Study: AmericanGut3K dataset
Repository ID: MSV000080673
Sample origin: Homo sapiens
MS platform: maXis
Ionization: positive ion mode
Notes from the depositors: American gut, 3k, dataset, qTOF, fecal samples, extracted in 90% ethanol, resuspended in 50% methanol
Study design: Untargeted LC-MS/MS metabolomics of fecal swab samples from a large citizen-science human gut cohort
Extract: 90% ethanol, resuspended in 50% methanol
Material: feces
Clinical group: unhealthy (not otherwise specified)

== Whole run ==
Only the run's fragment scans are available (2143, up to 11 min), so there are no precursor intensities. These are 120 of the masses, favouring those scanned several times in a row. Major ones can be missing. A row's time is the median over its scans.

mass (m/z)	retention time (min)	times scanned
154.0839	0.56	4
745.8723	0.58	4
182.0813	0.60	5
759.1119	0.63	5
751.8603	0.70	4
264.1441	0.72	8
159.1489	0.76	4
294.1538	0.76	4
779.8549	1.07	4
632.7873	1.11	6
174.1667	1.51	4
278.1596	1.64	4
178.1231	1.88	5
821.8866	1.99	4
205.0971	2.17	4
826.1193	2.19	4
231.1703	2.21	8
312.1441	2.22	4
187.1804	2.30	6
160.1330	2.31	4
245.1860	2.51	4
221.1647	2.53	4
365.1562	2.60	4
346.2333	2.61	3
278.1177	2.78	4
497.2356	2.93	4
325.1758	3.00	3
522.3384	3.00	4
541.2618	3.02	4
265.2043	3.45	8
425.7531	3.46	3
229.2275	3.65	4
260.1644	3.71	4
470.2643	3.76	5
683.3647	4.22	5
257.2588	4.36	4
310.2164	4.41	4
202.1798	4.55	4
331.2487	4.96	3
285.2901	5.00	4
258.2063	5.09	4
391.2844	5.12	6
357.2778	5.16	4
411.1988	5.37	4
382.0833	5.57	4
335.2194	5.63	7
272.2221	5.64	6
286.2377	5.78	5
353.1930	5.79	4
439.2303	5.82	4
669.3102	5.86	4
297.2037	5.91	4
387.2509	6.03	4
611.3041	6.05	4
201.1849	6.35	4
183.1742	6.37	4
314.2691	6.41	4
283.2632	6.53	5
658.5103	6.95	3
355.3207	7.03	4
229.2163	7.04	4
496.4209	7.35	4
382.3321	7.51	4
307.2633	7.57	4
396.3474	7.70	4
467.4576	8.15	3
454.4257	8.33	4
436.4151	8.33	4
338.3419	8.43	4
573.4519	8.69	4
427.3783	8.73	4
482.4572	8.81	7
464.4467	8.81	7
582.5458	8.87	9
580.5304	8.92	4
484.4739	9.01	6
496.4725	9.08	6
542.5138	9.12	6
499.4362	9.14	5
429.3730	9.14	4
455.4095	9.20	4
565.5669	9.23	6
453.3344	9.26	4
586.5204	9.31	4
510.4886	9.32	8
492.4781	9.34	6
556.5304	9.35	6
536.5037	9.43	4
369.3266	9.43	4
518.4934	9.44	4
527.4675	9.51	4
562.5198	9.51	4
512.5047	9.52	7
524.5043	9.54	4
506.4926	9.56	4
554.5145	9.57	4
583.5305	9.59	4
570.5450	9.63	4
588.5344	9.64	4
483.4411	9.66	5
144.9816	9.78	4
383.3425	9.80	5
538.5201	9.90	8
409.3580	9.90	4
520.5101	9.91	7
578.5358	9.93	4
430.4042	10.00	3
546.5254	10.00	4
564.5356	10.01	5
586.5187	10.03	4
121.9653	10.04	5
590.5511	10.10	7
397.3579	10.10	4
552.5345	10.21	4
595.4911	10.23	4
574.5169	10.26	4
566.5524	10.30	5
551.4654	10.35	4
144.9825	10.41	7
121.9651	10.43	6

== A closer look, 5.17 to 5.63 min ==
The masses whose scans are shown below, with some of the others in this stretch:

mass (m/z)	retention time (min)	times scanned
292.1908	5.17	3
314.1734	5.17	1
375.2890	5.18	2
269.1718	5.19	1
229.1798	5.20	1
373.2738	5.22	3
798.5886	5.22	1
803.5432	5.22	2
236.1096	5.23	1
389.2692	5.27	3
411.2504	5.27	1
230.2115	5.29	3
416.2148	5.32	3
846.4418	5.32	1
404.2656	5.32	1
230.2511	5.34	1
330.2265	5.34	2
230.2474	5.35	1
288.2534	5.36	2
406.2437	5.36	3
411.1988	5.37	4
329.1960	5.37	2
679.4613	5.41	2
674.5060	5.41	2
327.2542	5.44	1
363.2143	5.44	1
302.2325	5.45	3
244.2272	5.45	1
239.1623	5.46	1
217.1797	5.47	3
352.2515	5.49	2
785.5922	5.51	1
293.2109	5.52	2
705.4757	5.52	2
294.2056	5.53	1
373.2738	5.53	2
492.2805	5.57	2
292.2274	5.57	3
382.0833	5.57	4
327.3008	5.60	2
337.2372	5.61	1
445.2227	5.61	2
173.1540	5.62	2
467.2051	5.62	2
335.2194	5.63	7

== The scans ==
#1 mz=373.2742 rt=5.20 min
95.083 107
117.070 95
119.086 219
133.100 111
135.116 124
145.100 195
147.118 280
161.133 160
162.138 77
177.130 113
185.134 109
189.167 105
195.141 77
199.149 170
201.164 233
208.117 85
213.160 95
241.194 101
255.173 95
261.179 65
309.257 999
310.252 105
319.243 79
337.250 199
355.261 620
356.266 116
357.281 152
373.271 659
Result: Composition C24H37O3+; not identified further.

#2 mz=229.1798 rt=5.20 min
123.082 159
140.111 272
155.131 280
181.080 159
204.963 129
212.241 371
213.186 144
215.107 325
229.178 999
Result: Ion formula probably C13H25O3+. A better scan would help confirm this. Some main peaks are unassigned, so the spectrum may be mixed.

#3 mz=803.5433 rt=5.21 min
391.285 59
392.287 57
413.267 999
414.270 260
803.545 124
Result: Composition C48H76NaO8+; not identified further. Estimated probability 1.00.
Peak formulas, by exact mass: 803.545 = C48H76NaO8+ (precursor); 413.267 = C26H37O4+

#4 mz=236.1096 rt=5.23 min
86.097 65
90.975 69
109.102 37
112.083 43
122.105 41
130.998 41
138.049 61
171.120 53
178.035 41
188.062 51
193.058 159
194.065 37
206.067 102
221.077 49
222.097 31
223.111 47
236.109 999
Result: Composition C13H18NOS+; not identified further. A better scan would help confirm this.

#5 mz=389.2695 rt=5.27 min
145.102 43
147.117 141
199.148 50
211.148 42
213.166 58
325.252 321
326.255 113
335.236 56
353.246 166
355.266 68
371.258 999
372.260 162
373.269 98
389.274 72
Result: [M+H]+ of C24H36O4; a weak lead is 3,12-Diketocholanic acid, CC(CCC(=O)O)C1CCC2C3CCC4CC(=O)CCC4(C)C3CC(=O)C12C or something close to it. Estimated probability 0.51. Likely class: Steroids and steroid derivatives.
Ranked candidates for C24H36O4 [M+H]+: 3,12-Diketocholanic acid, CC(CCC(=O)O)C1CCC2C3CCC4CC(=O)CCC4(C)C3CC(=O)C12C, p=0.32; 7,12-Dioxo-5beta-cholan-24-oic acid, CC(CCC(=O)O)C1CCC2C3C(=O)CC4CCCCC4(C)C3CC(=O)C12C, p=0.05; other, p=0.63
Peak formulas, by exact mass: 371.258 = C24H35O3+ (loss of H2O); 353.246 = C24H33O2+ (loss of 2 H2O); 335.236 = C24H31O+ (loss of 3 H2O); 325.252 = C23H33O+ (loss of CH2O2 + H2O); 211.148 = C16H19+ (loss of C8H18O4); 199.148 = C15H19+ (loss of C9H18O4); 147.117 = C11H15+; 145.102 = C11H13+

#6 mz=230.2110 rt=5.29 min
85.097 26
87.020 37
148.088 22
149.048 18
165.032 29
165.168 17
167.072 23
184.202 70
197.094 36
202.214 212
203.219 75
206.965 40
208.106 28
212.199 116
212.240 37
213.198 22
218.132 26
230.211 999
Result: Composition C13H28NO2+; not identified further. A better scan would help confirm this.

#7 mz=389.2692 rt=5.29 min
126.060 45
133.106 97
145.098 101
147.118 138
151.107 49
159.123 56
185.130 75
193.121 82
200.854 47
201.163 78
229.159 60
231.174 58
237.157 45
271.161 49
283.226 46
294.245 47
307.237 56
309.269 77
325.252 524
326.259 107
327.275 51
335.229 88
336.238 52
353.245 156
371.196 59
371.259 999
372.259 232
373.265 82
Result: Composition C24H37O4+; not identified further. A better scan would help confirm this.

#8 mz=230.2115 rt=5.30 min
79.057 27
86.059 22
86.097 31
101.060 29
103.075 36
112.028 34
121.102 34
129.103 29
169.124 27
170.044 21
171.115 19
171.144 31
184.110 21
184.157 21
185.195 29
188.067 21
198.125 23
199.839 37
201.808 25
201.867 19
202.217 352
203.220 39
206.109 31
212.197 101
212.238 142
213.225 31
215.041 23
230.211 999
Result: Composition C13H28NO2+; not identified further. Estimated probability 0.95.
Peak formulas, by exact mass: 230.211 = C13H28NO2+ (precursor); 202.217 = C12H28NO+ (loss of CO); 121.102 = C9H13+; 103.075 = C5H11O2+ (loss of C8H17N); 101.060 = C5H9O2+ (loss of C8H19N); 86.097 = C5H12N+ (loss of C8H16O2); 86.059 = C4H8NO+ (loss of C9H20O)

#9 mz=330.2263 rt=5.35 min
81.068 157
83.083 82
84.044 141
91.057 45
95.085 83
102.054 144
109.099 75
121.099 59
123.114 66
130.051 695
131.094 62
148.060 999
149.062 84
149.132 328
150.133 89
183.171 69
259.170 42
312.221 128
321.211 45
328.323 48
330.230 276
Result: Composition C17H32NO5+; not identified further. Estimated probability 0.95. Likely class: Carboxylic acids and derivatives. A better scan would help confirm this.
Peak formulas, by exact mass: 330.230 = C17H32NO5+ (precursor); 149.132 = C11H17+ (loss of C6H15NO5); 148.060 = C5H10NO4+ (loss of C12H22O); 130.051 = C5H8NO3+; 95.085 = C7H11+; 84.044 = C4H6NO+

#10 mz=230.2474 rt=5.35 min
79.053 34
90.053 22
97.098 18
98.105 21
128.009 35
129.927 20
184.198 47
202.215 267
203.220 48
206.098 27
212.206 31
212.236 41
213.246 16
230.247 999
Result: Composition C14H32NO+; not identified further. A better scan would help confirm this.

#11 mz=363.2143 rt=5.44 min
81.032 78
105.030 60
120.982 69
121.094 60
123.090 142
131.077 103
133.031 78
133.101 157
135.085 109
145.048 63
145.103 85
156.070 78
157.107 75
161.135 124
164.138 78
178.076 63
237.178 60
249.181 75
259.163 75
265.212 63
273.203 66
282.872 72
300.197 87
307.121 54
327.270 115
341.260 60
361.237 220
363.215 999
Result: Ion formula probably C19H32NaO5+. This ion alone may not settle the call.

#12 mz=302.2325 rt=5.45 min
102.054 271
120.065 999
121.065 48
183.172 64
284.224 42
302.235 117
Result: [M+H]+ of C16H31NO4; a weak lead is Thr-C12:0, CCCCCCCCCCCC(=O)NC(C(=O)O)C(C)O or something close to it. A better scan would help confirm this. Estimated probability 0.63.
Ranked candidates for C16H31NO4 [M+H]+: Thr-C12:0, CCCCCCCCCCCC(=O)NC(C(=O)O)C(C)O, p=0.20; other, p=0.80
Peak formulas, by exact mass: 302.235 = C16H32NO4+ (precursor); 121.065 = C8H9O+; 120.065 = C4H10NO3+ (loss of C12H22O); 102.054 = C4H8NO2+

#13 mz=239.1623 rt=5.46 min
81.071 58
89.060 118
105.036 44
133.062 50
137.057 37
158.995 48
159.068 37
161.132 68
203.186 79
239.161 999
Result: Composition C12H24NaO3+; not identified further. This ion alone may not settle the call.

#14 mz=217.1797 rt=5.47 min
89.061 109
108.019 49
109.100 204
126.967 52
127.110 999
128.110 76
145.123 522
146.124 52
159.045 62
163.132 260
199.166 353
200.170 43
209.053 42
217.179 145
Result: Ion formula probably C12H25O3+. This ion alone may not settle the call.

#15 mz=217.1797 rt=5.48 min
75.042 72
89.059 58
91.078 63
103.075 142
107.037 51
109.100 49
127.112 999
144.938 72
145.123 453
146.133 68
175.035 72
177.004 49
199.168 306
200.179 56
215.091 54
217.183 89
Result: Composition C12H25O3+; not identified further. This ion alone may not settle the call. Estimated probability 0.91.
Peak formulas, by exact mass: 199.168 = C12H23O2+ (loss of H2O); 145.123 = C8H17O2+ (loss of C4H8O); 127.112 = C8H15O+ (loss of C4H10O2); 103.075 = C5H11O2+ (loss of C7H14O)

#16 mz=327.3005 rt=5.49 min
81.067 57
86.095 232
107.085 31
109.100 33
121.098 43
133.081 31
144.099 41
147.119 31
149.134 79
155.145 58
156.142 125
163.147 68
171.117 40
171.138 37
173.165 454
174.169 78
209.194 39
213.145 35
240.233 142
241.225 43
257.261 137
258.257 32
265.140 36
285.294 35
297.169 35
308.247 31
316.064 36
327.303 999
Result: Fragments with one fitting formula: 173.165 C9H21N2O+, 171.138 C10H19O2+, 163.147 C12H19+, 107.085 C8H11+.

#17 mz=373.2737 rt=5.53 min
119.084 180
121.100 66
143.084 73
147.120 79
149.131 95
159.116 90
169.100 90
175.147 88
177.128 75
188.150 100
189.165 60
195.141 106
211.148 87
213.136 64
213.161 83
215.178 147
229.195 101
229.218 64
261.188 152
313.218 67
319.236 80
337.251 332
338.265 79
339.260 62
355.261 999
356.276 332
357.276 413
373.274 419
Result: Composition C24H37O3+; not identified further. Estimated probability 0.99.
Peak formulas, by exact mass: 373.274 = C24H37O3+ (precursor); 355.261 = C24H35O2+ (loss of H2O); 337.251 = C24H33O+ (loss of 2 H2O); 229.195 = C17H25+ (loss of C7H12O3); 211.148 = C16H19+ (loss of C8H18O3); 177.128 = C12H17O+ (loss of C12H20O2); 175.147 = C13H19+ (loss of C11H18O3); 169.100 = C13H13+; 159.116 = C12H15+; 149.131 = C11H17+; 143.084 = C11H11+

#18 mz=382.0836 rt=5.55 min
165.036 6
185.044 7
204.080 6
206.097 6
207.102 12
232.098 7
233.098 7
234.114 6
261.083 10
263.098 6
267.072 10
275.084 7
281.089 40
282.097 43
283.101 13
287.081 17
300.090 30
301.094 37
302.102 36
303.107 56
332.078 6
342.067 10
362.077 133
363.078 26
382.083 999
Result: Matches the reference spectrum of celecoxib. Formula C17H14F3N3O2S, ion [M+H]+, structure Cc1ccc(-c2cc(C(F)(F)F)nn2-c2ccc(S(N)(=O)=O)cc2)cc1.
Peak formulas, by exact mass: 382.083 = C17H15F3N3O2S+ (precursor); 362.077 = C17H14F2N3O2S+ (loss of HF); 302.102 = C17H13F3N2+•; 301.094 = C17H12F3N2+ (*c1ccc(-n2nc(C(F)(F)F)cc2-c2ccc(C)cc2)cc1); 300.090 = C14H15F3N2S+•; 282.097 = C14H13F3N2O+•; 281.089 = C14H12F3N2O+ (loss of C3H3NOS); 275.084 = C14H15N2O2S+ (loss of C3F3N); 267.072 = C16H9F2N2+; 165.036 = C9H9OS+

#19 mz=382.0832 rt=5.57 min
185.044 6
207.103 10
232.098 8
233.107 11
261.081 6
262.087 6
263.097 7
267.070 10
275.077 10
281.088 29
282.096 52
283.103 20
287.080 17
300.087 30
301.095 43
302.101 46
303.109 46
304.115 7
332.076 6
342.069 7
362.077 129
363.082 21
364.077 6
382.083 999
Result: [M+H]+ of celecoxib (C17H14F3N3O2S); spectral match. c1cc(S(N)(=O)=O)ccc1-n1nc(C(F)(F)F)cc1-c1ccc(C)cc1.
Peak formulas, by exact mass: 382.083 = C17H15F3N3O2S+ (precursor); 362.077 = C17H14F2N3O2S+ (loss of HF); 303.109 = C17H14F3N2+ (*c1ccc(-n2nc(C(F)(F)F)cc2-c2ccc(C)cc2)cc1); 283.103 = C17H13F2N2+ (loss of H2FNO2S); 282.096 = C17H12F2N2+•; 281.088 = C17H11F2N2+; 275.077 = C15H10F3N2+ (loss of C2H5NO2S); 233.107 = C16H13N2+ (loss of CH2F3NO2S)

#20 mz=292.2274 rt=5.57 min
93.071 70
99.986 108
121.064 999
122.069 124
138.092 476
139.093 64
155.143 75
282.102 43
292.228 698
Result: Ion formula probably C18H30NO2+. The call may need more than this one scan. Estimated probability 0.60.
Peak formulas, by exact mass: 292.228 = C18H30NO2+ (precursor); 155.143 = C10H19O+ (loss of C8H11NO); 138.092 = C8H12NO+ (loss of C10H18O); 121.064 = C8H9O+ (loss of C10H21NO); 93.071 = C7H9+ (loss of C11H21NO2)

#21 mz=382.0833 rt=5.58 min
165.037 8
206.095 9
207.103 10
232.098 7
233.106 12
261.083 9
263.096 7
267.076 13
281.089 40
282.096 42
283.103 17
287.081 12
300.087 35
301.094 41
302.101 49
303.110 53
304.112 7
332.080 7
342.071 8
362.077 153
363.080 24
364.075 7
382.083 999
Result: Level 2: celecoxib | C17H14F3N3O2S | [M+H]+ | Cc1ccc(-c2cc(C(F)(F)F)nn2-c2ccc(S(N)(=O)=O)cc2)cc1.
Peak formulas, by exact mass: 382.083 = C17H15F3N3O2S+ (precursor); 362.077 = C17H14F2N3O2S+ (loss of HF); 303.110 = C17H14F3N2+ (*c1ccc(-n2nc(C(F)(F)F)cc2-c2ccc(C)cc2)cc1); 302.101 = C17H13F3N2+•; 301.094 = C17H12F3N2+ (*c1ccc(-n2nc(C(F)(F)F)cc2-c2ccc(C)cc2)cc1); 300.087 = C17H11F3N2+•; 283.103 = C17H13F2N2+ (loss of H2FNO2S); 282.096 = C17H12F2N2+•; 281.089 = C14H12F3N2O+ (loss of C3H3NOS); 267.076 = C13H13F2N2S+ (loss of C4H2FNO2); 233.106 = C16H13N2+ (loss of CH2F3NO2S)

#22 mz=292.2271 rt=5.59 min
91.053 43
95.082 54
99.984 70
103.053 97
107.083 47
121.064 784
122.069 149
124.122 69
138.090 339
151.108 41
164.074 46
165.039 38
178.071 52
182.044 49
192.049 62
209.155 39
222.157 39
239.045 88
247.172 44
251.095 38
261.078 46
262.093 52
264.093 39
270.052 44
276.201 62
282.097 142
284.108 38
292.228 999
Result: Composition C18H30NO2+; not identified further. Estimated probability 1.00. Likely class: Phenols.
Peak formulas, by exact mass: 292.228 = C18H30NO2+ (precursor); 121.064 = C8H9O+ (loss of C10H21NO); 103.053 = C8H7+ (loss of C10H23NO2)

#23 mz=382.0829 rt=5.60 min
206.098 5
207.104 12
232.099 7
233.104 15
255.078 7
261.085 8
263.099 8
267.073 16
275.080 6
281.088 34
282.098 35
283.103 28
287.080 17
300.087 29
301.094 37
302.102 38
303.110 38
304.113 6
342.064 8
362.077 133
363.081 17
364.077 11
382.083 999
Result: [M+H]+, C17H14F3N3O2S, Cc1ccc(-c2cc(C(F)(F)F)nn2-c2ccc(S(N)(=O)=O)cc2)cc1, celecoxib [level 2].
Peak formulas, by exact mass: 382.083 = C17H15F3N3O2S+ (precursor); 362.077 = C17H14F2N3O2S+ (loss of HF); 303.110 = C17H14F3N2+ (*c1ccc(-n2nc(C(F)(F)F)cc2-c2ccc(C)cc2)cc1); 302.102 = C17H13F3N2+•; 301.094 = C17H12F3N2+ (*c1ccc(-n2nc(C(F)(F)F)cc2-c2ccc(C)cc2)cc1); 283.103 = C17H13F2N2+ (loss of H2FNO2S); 267.073 = C13H10F3N2O+ (loss of C4H5NOS)

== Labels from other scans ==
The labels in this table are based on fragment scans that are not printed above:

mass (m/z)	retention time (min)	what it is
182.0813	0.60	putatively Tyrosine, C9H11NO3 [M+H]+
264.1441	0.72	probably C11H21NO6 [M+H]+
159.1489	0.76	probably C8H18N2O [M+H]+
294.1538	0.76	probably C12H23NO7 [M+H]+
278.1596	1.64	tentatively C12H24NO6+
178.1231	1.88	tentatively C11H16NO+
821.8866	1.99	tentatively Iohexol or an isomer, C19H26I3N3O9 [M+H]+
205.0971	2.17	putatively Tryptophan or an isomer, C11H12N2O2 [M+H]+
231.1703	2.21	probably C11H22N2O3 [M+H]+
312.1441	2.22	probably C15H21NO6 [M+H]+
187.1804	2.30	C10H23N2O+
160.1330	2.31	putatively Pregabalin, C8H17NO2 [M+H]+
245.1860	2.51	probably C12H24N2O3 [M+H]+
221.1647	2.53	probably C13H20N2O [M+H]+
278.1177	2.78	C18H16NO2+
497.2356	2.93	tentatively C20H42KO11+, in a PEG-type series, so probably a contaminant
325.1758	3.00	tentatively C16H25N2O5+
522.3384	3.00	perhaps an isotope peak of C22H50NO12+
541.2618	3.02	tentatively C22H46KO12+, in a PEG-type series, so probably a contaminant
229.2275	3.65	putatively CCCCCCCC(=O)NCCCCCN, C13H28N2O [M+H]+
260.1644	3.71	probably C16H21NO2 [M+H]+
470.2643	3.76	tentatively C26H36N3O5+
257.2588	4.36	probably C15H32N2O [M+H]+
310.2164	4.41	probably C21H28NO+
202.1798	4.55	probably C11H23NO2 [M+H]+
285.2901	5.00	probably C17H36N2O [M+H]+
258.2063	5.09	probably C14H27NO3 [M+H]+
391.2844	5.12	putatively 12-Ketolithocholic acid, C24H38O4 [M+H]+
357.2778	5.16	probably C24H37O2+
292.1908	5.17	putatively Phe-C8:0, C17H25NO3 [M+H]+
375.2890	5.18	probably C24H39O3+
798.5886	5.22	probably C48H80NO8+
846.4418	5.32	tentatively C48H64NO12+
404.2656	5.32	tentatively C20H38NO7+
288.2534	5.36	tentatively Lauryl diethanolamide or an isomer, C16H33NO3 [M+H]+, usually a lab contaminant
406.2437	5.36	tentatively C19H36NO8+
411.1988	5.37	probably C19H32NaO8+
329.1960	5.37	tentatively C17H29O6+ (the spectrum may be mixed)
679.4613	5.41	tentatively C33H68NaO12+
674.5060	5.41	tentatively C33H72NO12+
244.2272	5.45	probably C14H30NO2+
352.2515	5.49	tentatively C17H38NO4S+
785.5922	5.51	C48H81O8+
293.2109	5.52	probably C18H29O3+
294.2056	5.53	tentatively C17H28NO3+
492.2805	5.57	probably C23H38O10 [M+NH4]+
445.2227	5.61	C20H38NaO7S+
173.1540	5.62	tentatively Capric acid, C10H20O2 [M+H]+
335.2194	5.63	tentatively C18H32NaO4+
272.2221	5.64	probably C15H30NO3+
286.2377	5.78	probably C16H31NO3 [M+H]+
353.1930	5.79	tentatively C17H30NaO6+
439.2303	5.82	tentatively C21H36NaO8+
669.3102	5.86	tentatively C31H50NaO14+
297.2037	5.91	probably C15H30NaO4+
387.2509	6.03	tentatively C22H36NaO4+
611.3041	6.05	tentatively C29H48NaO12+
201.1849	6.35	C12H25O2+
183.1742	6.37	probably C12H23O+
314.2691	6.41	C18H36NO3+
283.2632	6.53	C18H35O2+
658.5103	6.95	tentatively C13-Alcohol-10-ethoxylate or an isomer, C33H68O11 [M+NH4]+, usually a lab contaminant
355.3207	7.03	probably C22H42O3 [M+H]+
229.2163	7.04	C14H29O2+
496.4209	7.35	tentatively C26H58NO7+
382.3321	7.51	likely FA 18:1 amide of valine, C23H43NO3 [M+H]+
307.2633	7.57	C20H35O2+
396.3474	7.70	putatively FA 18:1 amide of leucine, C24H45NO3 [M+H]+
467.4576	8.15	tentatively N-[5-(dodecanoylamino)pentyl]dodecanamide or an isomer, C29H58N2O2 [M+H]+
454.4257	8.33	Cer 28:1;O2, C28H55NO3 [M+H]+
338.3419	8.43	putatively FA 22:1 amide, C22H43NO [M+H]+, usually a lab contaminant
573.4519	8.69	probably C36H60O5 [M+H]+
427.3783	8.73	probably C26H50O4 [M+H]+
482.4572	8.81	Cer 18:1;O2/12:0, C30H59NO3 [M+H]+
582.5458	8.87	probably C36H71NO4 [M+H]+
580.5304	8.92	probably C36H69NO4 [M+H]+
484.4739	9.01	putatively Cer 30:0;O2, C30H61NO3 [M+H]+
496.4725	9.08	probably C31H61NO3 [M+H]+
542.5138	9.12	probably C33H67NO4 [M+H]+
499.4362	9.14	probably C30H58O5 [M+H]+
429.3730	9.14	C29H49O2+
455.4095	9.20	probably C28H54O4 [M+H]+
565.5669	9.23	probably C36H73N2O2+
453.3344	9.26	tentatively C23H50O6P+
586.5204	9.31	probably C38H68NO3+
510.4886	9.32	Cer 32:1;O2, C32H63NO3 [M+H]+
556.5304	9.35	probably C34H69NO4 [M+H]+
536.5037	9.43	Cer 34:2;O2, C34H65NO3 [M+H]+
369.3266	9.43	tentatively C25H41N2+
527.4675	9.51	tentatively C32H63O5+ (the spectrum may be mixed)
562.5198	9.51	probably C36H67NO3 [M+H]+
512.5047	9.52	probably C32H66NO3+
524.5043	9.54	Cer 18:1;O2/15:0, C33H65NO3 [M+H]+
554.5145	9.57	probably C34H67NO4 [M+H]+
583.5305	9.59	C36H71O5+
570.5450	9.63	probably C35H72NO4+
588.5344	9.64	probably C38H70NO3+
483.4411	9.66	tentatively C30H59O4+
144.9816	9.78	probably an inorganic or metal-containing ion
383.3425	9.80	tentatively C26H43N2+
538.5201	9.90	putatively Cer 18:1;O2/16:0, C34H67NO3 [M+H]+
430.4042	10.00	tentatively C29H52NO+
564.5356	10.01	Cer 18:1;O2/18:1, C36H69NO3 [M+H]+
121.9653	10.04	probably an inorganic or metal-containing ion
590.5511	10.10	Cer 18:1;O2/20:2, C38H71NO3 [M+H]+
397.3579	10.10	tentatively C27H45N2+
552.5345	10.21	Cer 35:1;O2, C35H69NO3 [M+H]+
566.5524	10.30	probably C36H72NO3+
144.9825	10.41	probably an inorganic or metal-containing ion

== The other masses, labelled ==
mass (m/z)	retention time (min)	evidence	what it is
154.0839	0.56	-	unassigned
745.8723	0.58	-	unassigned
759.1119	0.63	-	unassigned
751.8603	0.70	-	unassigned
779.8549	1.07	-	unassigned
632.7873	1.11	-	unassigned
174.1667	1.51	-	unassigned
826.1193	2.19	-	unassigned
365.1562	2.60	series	probably a PEG-type polymer or detergent, in a series 44.026 Da apart in neutral mass
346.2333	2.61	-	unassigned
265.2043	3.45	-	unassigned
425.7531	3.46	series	probably a PEG-type polymer or detergent, in a series 44.026 Da apart in neutral mass
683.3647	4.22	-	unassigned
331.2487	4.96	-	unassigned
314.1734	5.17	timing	probably [M+Na]+ of the molecule that gives 292.1908 (putatively Phe-C8:0)
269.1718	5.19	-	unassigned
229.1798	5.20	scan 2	tentatively C13H25O3+ (the spectrum may be mixed)
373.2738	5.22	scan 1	probably C24H37O3+
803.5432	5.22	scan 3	C48H76NaO8+
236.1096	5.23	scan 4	probably C13H18NOS+
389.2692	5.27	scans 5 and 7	tentatively 3,12-Diketocholanic acid or an isomer, C24H36O4 [M+H]+
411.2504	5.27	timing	probably [M+Na]+ of the molecule that gives 389.2692 (tentatively 3,12-Diketocholanic acid or an isomer)
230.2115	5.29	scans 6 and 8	probably C13H28NO2+
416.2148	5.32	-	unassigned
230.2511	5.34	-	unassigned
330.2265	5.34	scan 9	probably C17H32NO5+
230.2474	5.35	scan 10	probably C14H32NO+
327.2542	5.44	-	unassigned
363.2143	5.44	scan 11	tentatively C19H32NaO5+
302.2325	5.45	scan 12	tentatively Thr-C12:0 or an isomer, C16H31NO4 [M+H]+
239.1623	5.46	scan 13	probably C12H24NaO3+
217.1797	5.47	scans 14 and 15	tentatively C12H25O3+
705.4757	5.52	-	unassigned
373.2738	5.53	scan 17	C24H37O3+
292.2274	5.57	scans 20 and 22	tentatively C18H30NO2+
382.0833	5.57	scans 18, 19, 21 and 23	putatively celecoxib, C17H14F3N3O2S [M+H]+
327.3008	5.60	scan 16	unassigned
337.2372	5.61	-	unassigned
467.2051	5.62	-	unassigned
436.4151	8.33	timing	probably [M+H-H2O]+ of the molecule that gives 454.4257 (Cer 28:1;O2)
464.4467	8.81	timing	probably [M+H-H2O]+ of the molecule that gives 482.4572 (Cer 18:1;O2/12:0)
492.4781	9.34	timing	probably [M+H-H2O]+ of the molecule that gives 510.4886 (Cer 32:1;O2)
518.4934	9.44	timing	probably [M+H-H2O]+ of the molecule that gives 536.5037 (Cer 34:2;O2)
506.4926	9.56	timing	probably [M+H-H2O]+ of the molecule that gives 524.5043 (Cer 18:1;O2/15:0)
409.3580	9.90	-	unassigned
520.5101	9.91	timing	probably [M+H-H2O]+ of the molecule that gives 538.5201 (putatively Cer 18:1;O2/16:0)
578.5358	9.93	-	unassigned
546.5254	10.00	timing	probably [M+H-H2O]+ of the molecule that gives 564.5356 (Cer 18:1;O2/18:1)
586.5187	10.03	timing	probably [M+Na]+ of the molecule that gives 564.5356 (Cer 18:1;O2/18:1)
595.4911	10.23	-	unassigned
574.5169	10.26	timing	probably [M+Na]+ of the molecule that gives 552.5345 (Cer 35:1;O2)
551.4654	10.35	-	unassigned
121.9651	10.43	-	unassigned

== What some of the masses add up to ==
- At 5.17 min, 2 masses probably come from one molecule, putatively Phe-C8:0 (C17H25NO3): 292.1908 [M+H]+ and 314.1734 [M+Na]+.
- At 5.27 min, 2 masses probably come from one molecule, tentatively 3,12-Diketocholanic acid or an isomer (C24H36O4): 389.2692 [M+H]+ and 411.2504 [M+Na]+.
- At 8.33 min, 2 masses probably come from one molecule, Cer 28:1;O2 (C28H55NO3): 454.4257 [M+H]+ and 436.4151 [M+H-H2O]+.
- At 8.81 min, 2 masses probably come from one molecule, Cer 18:1;O2/12:0 (C30H59NO3): 482.4572 [M+H]+ and 464.4467 [M+H-H2O]+.
- At 9.32 min, 2 masses probably come from one molecule, Cer 32:1;O2 (C32H63NO3): 510.4886 [M+H]+ and 492.4781 [M+H-H2O]+.
- At 9.43 min, 2 masses probably come from one molecule, Cer 34:2;O2 (C34H65NO3): 536.5037 [M+H]+ and 518.4934 [M+H-H2O]+.
- At 9.54 min, 2 masses probably come from one molecule, Cer 18:1;O2/15:0 (C33H65NO3): 524.5043 [M+H]+ and 506.4926 [M+H-H2O]+.
- At 9.90 min, 2 masses probably come from one molecule, putatively Cer 18:1;O2/16:0 (C34H67NO3): 538.5201 [M+H]+ and 520.5101 [M+H-H2O]+.
- At 10.01 min, 3 masses probably come from one molecule, Cer 18:1;O2/18:1 (C36H69NO3): 564.5356 [M+H]+, 586.5187 [M+Na]+ and 546.5254 [M+H-H2O]+.
- At 10.21 min, 2 masses probably come from one molecule, Cer 35:1;O2 (C35H69NO3): 552.5345 [M+H]+ and 574.5169 [M+Na]+.